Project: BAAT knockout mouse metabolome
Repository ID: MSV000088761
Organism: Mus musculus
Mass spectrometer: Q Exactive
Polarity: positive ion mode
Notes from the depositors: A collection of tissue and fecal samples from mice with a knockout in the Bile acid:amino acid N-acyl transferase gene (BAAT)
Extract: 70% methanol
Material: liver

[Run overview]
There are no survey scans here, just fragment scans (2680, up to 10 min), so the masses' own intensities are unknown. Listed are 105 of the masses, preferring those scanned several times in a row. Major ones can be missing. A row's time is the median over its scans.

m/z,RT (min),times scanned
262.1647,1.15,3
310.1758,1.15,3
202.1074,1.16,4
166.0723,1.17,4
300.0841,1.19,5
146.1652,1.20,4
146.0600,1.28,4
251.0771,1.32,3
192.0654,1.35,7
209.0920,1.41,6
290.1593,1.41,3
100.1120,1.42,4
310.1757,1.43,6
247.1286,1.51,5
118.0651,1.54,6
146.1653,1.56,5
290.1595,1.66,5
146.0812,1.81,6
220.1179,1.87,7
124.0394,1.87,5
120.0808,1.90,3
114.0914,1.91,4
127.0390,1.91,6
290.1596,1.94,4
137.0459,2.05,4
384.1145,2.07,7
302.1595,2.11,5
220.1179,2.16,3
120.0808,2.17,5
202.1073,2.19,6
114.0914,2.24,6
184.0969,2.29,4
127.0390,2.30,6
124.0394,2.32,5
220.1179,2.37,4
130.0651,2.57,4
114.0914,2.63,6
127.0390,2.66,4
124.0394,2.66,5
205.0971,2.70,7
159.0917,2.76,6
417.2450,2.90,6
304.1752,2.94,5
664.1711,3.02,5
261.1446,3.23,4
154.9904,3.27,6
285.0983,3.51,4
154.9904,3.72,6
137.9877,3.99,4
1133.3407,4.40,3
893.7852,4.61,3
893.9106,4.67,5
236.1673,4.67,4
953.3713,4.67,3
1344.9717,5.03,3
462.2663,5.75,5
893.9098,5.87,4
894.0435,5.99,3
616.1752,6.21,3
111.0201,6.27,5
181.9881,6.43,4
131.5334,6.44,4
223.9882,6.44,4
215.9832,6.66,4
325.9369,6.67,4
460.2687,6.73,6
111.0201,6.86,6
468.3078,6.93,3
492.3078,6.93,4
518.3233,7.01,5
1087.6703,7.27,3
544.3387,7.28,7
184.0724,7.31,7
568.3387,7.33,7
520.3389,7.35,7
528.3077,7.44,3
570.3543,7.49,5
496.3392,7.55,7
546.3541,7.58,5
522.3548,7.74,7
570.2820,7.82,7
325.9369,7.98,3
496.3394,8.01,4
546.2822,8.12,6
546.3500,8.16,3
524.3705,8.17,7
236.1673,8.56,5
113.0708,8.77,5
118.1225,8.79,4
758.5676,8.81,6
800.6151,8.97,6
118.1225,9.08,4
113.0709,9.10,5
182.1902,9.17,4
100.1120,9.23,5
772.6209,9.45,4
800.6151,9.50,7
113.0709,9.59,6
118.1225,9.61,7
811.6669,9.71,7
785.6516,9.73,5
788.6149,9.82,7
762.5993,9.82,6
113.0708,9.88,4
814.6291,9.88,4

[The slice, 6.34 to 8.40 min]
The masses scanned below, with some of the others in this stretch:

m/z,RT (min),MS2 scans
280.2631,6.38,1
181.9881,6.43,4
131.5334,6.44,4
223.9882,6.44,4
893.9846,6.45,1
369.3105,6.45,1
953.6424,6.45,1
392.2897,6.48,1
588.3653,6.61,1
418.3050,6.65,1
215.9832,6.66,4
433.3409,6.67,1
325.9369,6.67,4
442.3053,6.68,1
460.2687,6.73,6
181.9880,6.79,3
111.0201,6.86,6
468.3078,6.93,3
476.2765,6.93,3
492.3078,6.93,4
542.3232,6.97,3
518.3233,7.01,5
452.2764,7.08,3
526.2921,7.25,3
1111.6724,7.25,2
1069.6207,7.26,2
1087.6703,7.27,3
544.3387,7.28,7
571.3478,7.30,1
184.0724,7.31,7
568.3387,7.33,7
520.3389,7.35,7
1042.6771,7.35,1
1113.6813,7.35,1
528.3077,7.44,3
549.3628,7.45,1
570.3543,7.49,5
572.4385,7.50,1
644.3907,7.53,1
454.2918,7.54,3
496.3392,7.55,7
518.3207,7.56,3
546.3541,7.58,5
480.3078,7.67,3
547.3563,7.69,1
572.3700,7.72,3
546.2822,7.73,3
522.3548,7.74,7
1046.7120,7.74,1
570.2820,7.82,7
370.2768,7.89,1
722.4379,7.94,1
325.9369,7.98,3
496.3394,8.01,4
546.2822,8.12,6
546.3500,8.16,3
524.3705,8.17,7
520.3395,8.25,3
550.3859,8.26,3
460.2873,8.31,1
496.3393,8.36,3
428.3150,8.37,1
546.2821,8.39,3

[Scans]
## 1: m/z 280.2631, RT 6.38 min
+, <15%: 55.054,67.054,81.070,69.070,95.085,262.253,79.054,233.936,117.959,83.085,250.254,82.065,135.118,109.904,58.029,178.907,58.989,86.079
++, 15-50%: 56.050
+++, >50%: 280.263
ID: The ion is C18H34NO+.
Peak assignments:
55.054: C4H7+
56.050: C3H6N+
58.029: C2H4NO+
67.054: C5H7+
69.070: C5H9+
79.054: C6H7+
81.070: C6H9+
82.065: C5H8N+
83.085: C6H11+
95.085: C7H11+
135.118: C10H15+
250.254: C17H32N+ loss of CH2O
262.253: C18H32N+ loss of H2O
280.263: C18H34NO+ precursor

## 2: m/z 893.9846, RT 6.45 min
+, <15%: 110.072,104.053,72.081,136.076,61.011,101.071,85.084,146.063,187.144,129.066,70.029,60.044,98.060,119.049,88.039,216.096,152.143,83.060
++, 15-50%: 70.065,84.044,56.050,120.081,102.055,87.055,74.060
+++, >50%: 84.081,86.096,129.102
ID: Fragments with one fitting formula: 136.076 C8H10NO+, 129.066 C5H9N2O2+, 102.055 C4H8NO2+, 101.071 C4H9N2O+, 87.055 C3H7N2O+, 86.096 C5H12N+, 84.081 C5H10N+, 84.044 C4H6NO+, 74.060 C3H8NO+, 72.081 C4H10N+, 70.065 C4H8N+, 70.029 C3H4NO+, 56.050 C3H6N+.

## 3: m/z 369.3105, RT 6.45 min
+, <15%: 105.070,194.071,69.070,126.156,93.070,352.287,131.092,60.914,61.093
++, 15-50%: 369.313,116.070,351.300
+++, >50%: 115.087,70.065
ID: Ion C21H41N2O3+, likely [M+H]+ of C21H40N2O3; structure open.
Peak assignments:
69.070: C5H9+
70.065: C4H8N+
93.070: C7H9+
105.070: C8H9+
115.087: C5H11N2O+
116.070: C5H10NO2+
351.300: C21H39N2O2+ loss of H2O
369.313: C21H41N2O3+ precursor

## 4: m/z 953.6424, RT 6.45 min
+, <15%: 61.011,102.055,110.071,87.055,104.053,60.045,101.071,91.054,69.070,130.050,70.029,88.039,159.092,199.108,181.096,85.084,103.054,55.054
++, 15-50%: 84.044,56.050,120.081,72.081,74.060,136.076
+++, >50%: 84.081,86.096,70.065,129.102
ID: Ion C54H94N2NaO6S2+, likely [2M+Na]+ of C27H47NO3S; structure open. This ion alone may not settle the call.
Peak assignments:
56.050: C3H6N+
60.045: C2H6NO+
61.011: C2H5S+
69.070: C5H9+
70.065: C4H8N+
72.081: C4H10N+
74.060: C3H8NO+
84.044: C4H6NO+
84.081: C5H10N+
86.096: C5H12N+
87.055: C3H7N2O+
91.054: C7H7+
101.071: C4H9N2O+
102.055: C4H8NO2+
104.053: C4H10NS+
130.050: C5H8NO3+
136.076: C8H10NO+

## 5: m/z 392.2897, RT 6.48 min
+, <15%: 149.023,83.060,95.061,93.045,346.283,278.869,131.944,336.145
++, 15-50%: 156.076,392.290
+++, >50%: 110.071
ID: Ion C22H38N3O3+, likely [M+H]+ of C22H37N3O3; structure open.
Peak assignments:
83.060: C4H7N2+
93.045: C5H5N2+
95.061: C5H7N2+
110.071: C5H8N3+
149.023: C8H5O3+
156.076: C6H10N3O2+
392.290: C22H38N3O3+ precursor

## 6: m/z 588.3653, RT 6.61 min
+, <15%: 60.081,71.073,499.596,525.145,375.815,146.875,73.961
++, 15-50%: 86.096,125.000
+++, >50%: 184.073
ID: Likely the lipid PC 22:3 (C30H54NO8P, [M+H]+).
Peak assignments:
60.081: C3H10N+
86.096: C5H12N+
125.000: C2H6O4P+
184.073: C5H15NO4P+

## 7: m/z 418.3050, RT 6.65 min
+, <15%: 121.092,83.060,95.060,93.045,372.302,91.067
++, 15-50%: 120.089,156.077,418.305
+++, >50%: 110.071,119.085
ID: A weak lead: FA 18:2 amide of histidine, C24H39N3O3, [M+H]+.
Peak assignments:
83.060: C4H7N2+
93.045: C5H5N2+
95.060: C5H7N2+
110.071: C5H8N3+
119.085: C9H11+
156.077: C6H10N3O2+
418.305: C24H40N3O3+ precursor

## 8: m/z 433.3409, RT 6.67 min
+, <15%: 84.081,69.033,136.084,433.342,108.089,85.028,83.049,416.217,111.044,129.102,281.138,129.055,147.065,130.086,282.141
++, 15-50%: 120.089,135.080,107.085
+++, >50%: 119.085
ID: Tentative composition C24H46N2NaO3+. This ion alone may not settle the call.
Peak assignments:
69.033: C4H5O+
84.081: C5H10N+
85.028: C4H5O2+
107.085: C8H11+
119.085: C9H11+
135.080: C9H11O+
433.342: C24H46N2NaO3+ precursor

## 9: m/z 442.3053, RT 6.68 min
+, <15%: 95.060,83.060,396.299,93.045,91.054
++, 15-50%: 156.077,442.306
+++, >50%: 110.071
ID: A weak lead: FA 20:4 amide of histidine, C26H39N3O3, [M+H]+.
Peak assignments:
83.060: C4H7N2+
93.045: C5H5N2+
95.060: C5H7N2+
110.071: C5H8N3+
156.077: C6H10N3O2+
396.299: C25H38N3O+ loss of CH2O2
442.306: C26H40N3O3+ precursor

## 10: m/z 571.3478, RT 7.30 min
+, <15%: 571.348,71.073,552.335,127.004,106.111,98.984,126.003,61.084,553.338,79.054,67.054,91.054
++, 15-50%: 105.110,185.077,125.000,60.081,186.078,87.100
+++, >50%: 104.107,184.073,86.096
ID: Fragments with one fitting formula: 104.107 C5H14NO+, 86.096 C5H12N+, 60.081 C3H10N+.

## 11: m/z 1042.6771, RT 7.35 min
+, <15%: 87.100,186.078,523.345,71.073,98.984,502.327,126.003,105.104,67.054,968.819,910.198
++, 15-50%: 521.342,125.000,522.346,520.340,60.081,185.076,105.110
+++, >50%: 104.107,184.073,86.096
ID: Fragments with one fitting formula: 104.107 C5H14NO+, 86.096 C5H12N+, 60.081 C3H10N+.

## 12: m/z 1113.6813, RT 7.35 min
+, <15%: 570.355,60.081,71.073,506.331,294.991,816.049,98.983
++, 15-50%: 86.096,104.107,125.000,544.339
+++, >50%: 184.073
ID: A weak lead: LPC 20:3 or its isomer PC O-20:3, C28H52NO7P, [2M+Na]+. This ion alone may not settle the call.
Peak assignments:
60.081: C3H10N+
86.096: C5H12N+
104.107: C5H14NO+

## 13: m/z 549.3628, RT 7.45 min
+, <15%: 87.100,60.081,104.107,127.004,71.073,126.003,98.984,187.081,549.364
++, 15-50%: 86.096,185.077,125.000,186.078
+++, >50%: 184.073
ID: Fragments with one fitting formula: 104.107 C5H14NO+, 86.096 C5H12N+, 60.081 C3H10N+.

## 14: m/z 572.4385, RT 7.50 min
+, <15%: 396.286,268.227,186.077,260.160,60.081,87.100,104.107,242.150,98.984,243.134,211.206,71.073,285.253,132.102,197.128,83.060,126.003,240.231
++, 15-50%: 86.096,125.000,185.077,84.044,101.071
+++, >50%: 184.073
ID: Fragments with one fitting formula: 104.107 C5H14NO+, 101.071 C4H9N2O+, 86.096 C5H12N+, 84.044 C4H6NO+, 60.081 C3H10N+.

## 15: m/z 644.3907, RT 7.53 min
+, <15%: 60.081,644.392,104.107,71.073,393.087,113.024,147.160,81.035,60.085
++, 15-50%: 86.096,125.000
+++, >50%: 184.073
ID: Tentative composition C31H60NNaO9P+.
Peak assignments:
60.081: C3H10N+
86.096: C5H12N+
104.107: C5H14NO+
644.392: C31H60NNaO9P+ precursor

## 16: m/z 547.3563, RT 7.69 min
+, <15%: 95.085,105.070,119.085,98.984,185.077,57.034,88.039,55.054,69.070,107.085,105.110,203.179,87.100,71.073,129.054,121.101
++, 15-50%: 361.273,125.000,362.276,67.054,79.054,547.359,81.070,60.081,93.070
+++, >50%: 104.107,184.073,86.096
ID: Fragments with one fitting formula: 129.054 C6H9O3+, 121.101 C9H13+, 119.085 C9H11+, 107.085 C8H11+, 105.070 C8H9+, 104.107 C5H14NO+, 95.085 C7H11+, 93.070 C7H9+, 88.039 C3H6NO2+, 86.096 C5H12N+, 81.070 C6H9+, 79.054 C6H7+, 69.070 C5H9+, 67.054 C5H7+, 60.081 C3H10N+, 57.034 C3H5O+, 55.054 C4H7+.

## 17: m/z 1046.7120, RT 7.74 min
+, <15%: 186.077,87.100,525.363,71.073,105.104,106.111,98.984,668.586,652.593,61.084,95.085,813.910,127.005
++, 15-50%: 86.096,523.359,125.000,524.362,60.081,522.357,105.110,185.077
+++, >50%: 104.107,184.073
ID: Fragments with one fitting formula: 104.107 C5H14NO+, 86.096 C5H12N+, 60.081 C3H10N+.

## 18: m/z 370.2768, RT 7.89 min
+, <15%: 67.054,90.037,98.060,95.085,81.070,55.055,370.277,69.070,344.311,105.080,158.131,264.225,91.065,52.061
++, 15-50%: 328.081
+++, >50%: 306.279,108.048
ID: Tentative composition C21H40NO2S+.
Peak assignments:
55.055: C4H7+
67.054: C5H7+
69.070: C5H9+
81.070: C6H9+
90.037: C3H8NS+
95.085: C7H11+
98.060: C5H8NO+
108.048: C3H10NOS+
306.279: C20H36NO+ loss of CH4OS
370.277: C21H40NO2S+ precursor
Chance of each structure for C21H39NO2S [M+H]+:
CCCCCC=CCC=CCCCCCCCC(=O)NCCS(C)=O (in silico) (0.14)
none of these (0.86)

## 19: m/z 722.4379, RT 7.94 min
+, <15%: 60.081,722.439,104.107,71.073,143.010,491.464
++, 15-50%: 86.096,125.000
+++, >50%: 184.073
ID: Fragments with one fitting formula: 86.096 C5H12N+, 60.081 C3H10N+.

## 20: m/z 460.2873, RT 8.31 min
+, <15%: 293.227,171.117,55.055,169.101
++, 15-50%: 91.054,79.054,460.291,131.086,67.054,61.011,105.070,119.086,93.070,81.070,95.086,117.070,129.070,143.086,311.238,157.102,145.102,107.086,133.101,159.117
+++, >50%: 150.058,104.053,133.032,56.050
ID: A weak lead: FA 22:6 amide of methionine, C27H41NO3S, [M+H]+.
Peak assignments:
55.055: C4H7+
56.050: C3H6N+
61.011: C2H5S+
67.054: C5H7+
79.054: C6H7+
81.070: C6H9+
91.054: C7H7+
93.070: C7H9+
95.086: C7H11+
104.053: C4H10NS+
105.070: C8H9+
107.086: C8H11+
117.070: C9H9+
119.086: C9H11+
129.070: C10H9+
131.086: C10H11+
133.032: C5H9O2S+
133.101: C10H13+
143.086: C11H11+
145.102: C11H13+
150.058: C5H12NO2S+
157.102: C12H13+
159.117: C12H15+
169.101: C13H13+
171.117: C13H15+
293.227: C22H29+
311.238: C22H31O+
460.291: C27H42NO3S+ precursor

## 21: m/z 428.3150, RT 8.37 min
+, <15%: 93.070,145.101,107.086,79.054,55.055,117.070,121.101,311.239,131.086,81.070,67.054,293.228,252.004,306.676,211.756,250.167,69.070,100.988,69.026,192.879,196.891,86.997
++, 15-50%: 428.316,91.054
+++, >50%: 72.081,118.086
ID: A weak lead: FA 22:6 amide of valine, C27H41NO3, [M+H]+.
Peak assignments:
55.055: C4H7+
67.054: C5H7+
69.070: C5H9+
72.081: C4H10N+
79.054: C6H7+
81.070: C6H9+
91.054: C7H7+
93.070: C7H9+
107.086: C8H11+
117.070: C9H9+
118.086: C5H12NO2+
121.101: C9H13+
131.086: C10H11+
145.101: C11H13+
428.316: C27H42NO3+ precursor

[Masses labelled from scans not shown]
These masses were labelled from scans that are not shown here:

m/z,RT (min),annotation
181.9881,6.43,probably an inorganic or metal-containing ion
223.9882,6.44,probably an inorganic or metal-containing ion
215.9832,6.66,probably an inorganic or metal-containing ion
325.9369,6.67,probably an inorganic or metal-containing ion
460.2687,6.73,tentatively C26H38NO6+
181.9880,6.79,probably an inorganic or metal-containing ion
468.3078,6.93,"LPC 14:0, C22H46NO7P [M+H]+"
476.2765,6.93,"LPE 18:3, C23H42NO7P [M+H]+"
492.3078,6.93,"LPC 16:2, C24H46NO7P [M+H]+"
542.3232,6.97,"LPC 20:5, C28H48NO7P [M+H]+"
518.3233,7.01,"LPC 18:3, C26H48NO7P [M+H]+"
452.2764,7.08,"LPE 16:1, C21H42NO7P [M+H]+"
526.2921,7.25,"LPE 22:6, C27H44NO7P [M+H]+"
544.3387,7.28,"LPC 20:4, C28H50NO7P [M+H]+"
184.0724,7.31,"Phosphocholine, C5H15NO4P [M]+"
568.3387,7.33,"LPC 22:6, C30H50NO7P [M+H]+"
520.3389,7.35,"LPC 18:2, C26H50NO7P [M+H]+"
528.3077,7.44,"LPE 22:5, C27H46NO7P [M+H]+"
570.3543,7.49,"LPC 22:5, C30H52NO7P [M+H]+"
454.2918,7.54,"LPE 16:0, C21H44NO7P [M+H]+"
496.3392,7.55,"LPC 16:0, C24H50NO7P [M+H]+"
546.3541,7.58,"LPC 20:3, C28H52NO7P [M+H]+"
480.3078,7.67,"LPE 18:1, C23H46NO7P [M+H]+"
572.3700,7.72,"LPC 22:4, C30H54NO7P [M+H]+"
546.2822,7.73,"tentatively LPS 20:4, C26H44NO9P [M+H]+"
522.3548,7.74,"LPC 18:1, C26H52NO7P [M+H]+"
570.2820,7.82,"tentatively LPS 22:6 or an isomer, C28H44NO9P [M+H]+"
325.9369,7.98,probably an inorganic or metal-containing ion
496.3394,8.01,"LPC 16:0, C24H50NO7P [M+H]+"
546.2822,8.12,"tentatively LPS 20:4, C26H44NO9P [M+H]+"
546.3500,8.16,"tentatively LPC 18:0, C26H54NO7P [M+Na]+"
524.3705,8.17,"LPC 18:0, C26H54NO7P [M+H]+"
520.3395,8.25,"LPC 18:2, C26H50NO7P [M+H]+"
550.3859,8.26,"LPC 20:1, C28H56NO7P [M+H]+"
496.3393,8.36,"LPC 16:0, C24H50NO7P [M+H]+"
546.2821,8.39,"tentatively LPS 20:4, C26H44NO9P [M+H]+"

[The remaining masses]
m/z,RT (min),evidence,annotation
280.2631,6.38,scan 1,C18H34NO+
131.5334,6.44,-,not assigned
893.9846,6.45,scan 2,not assigned
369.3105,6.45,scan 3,probably C21H40N2O3 [M+H]+
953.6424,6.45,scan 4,probably C27H47NO3S [2M+Na]+
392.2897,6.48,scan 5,probably C22H37N3O3 [M+H]+
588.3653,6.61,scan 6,"likely PC 22:3, C30H54NO8P [M+H]+"
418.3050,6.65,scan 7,"tentatively FA 18:2 amide of histidine, C24H39N3O3 [M+H]+"
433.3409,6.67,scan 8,tentatively C24H46N2NaO3+
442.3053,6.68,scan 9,"tentatively FA 20:4 amide of histidine, C26H39N3O3 [M+H]+"
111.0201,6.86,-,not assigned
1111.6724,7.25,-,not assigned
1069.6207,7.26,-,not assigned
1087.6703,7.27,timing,probably [2M+H]+ of the molecule that gives 544.3387 (LPC 20:4)
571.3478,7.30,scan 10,not assigned
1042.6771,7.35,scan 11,not assigned
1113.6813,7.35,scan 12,"tentatively LPC 20:3 or its isomer PC O-20:3, C28H52NO7P [2M+Na]+"
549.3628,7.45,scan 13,not assigned
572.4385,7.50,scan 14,not assigned
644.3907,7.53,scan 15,tentatively C31H60NNaO9P+
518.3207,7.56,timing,probably [M+Na]+ of the molecule that gives 496.3392 (LPC 16:0)
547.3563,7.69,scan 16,not assigned
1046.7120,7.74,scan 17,not assigned
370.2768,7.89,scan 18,tentatively C21H40NO2S+
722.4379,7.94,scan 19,not assigned
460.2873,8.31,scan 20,"tentatively FA 22:6 amide of methionine, C27H41NO3S [M+H]+"
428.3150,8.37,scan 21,"tentatively FA 22:6 amide of valine, C27H41NO3 [M+H]+"

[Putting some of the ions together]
- At 7.28 min, 2 masses probably come from one molecule, LPC 20:4 (C28H50NO7P): 544.3387 [M+H]+ and 1087.6703 [2M+H]+.
- At 7.55 min, 2 masses probably come from one molecule, LPC 16:0 (C24H50NO7P): 496.3392 [M+H]+ and 518.3207 [M+Na]+.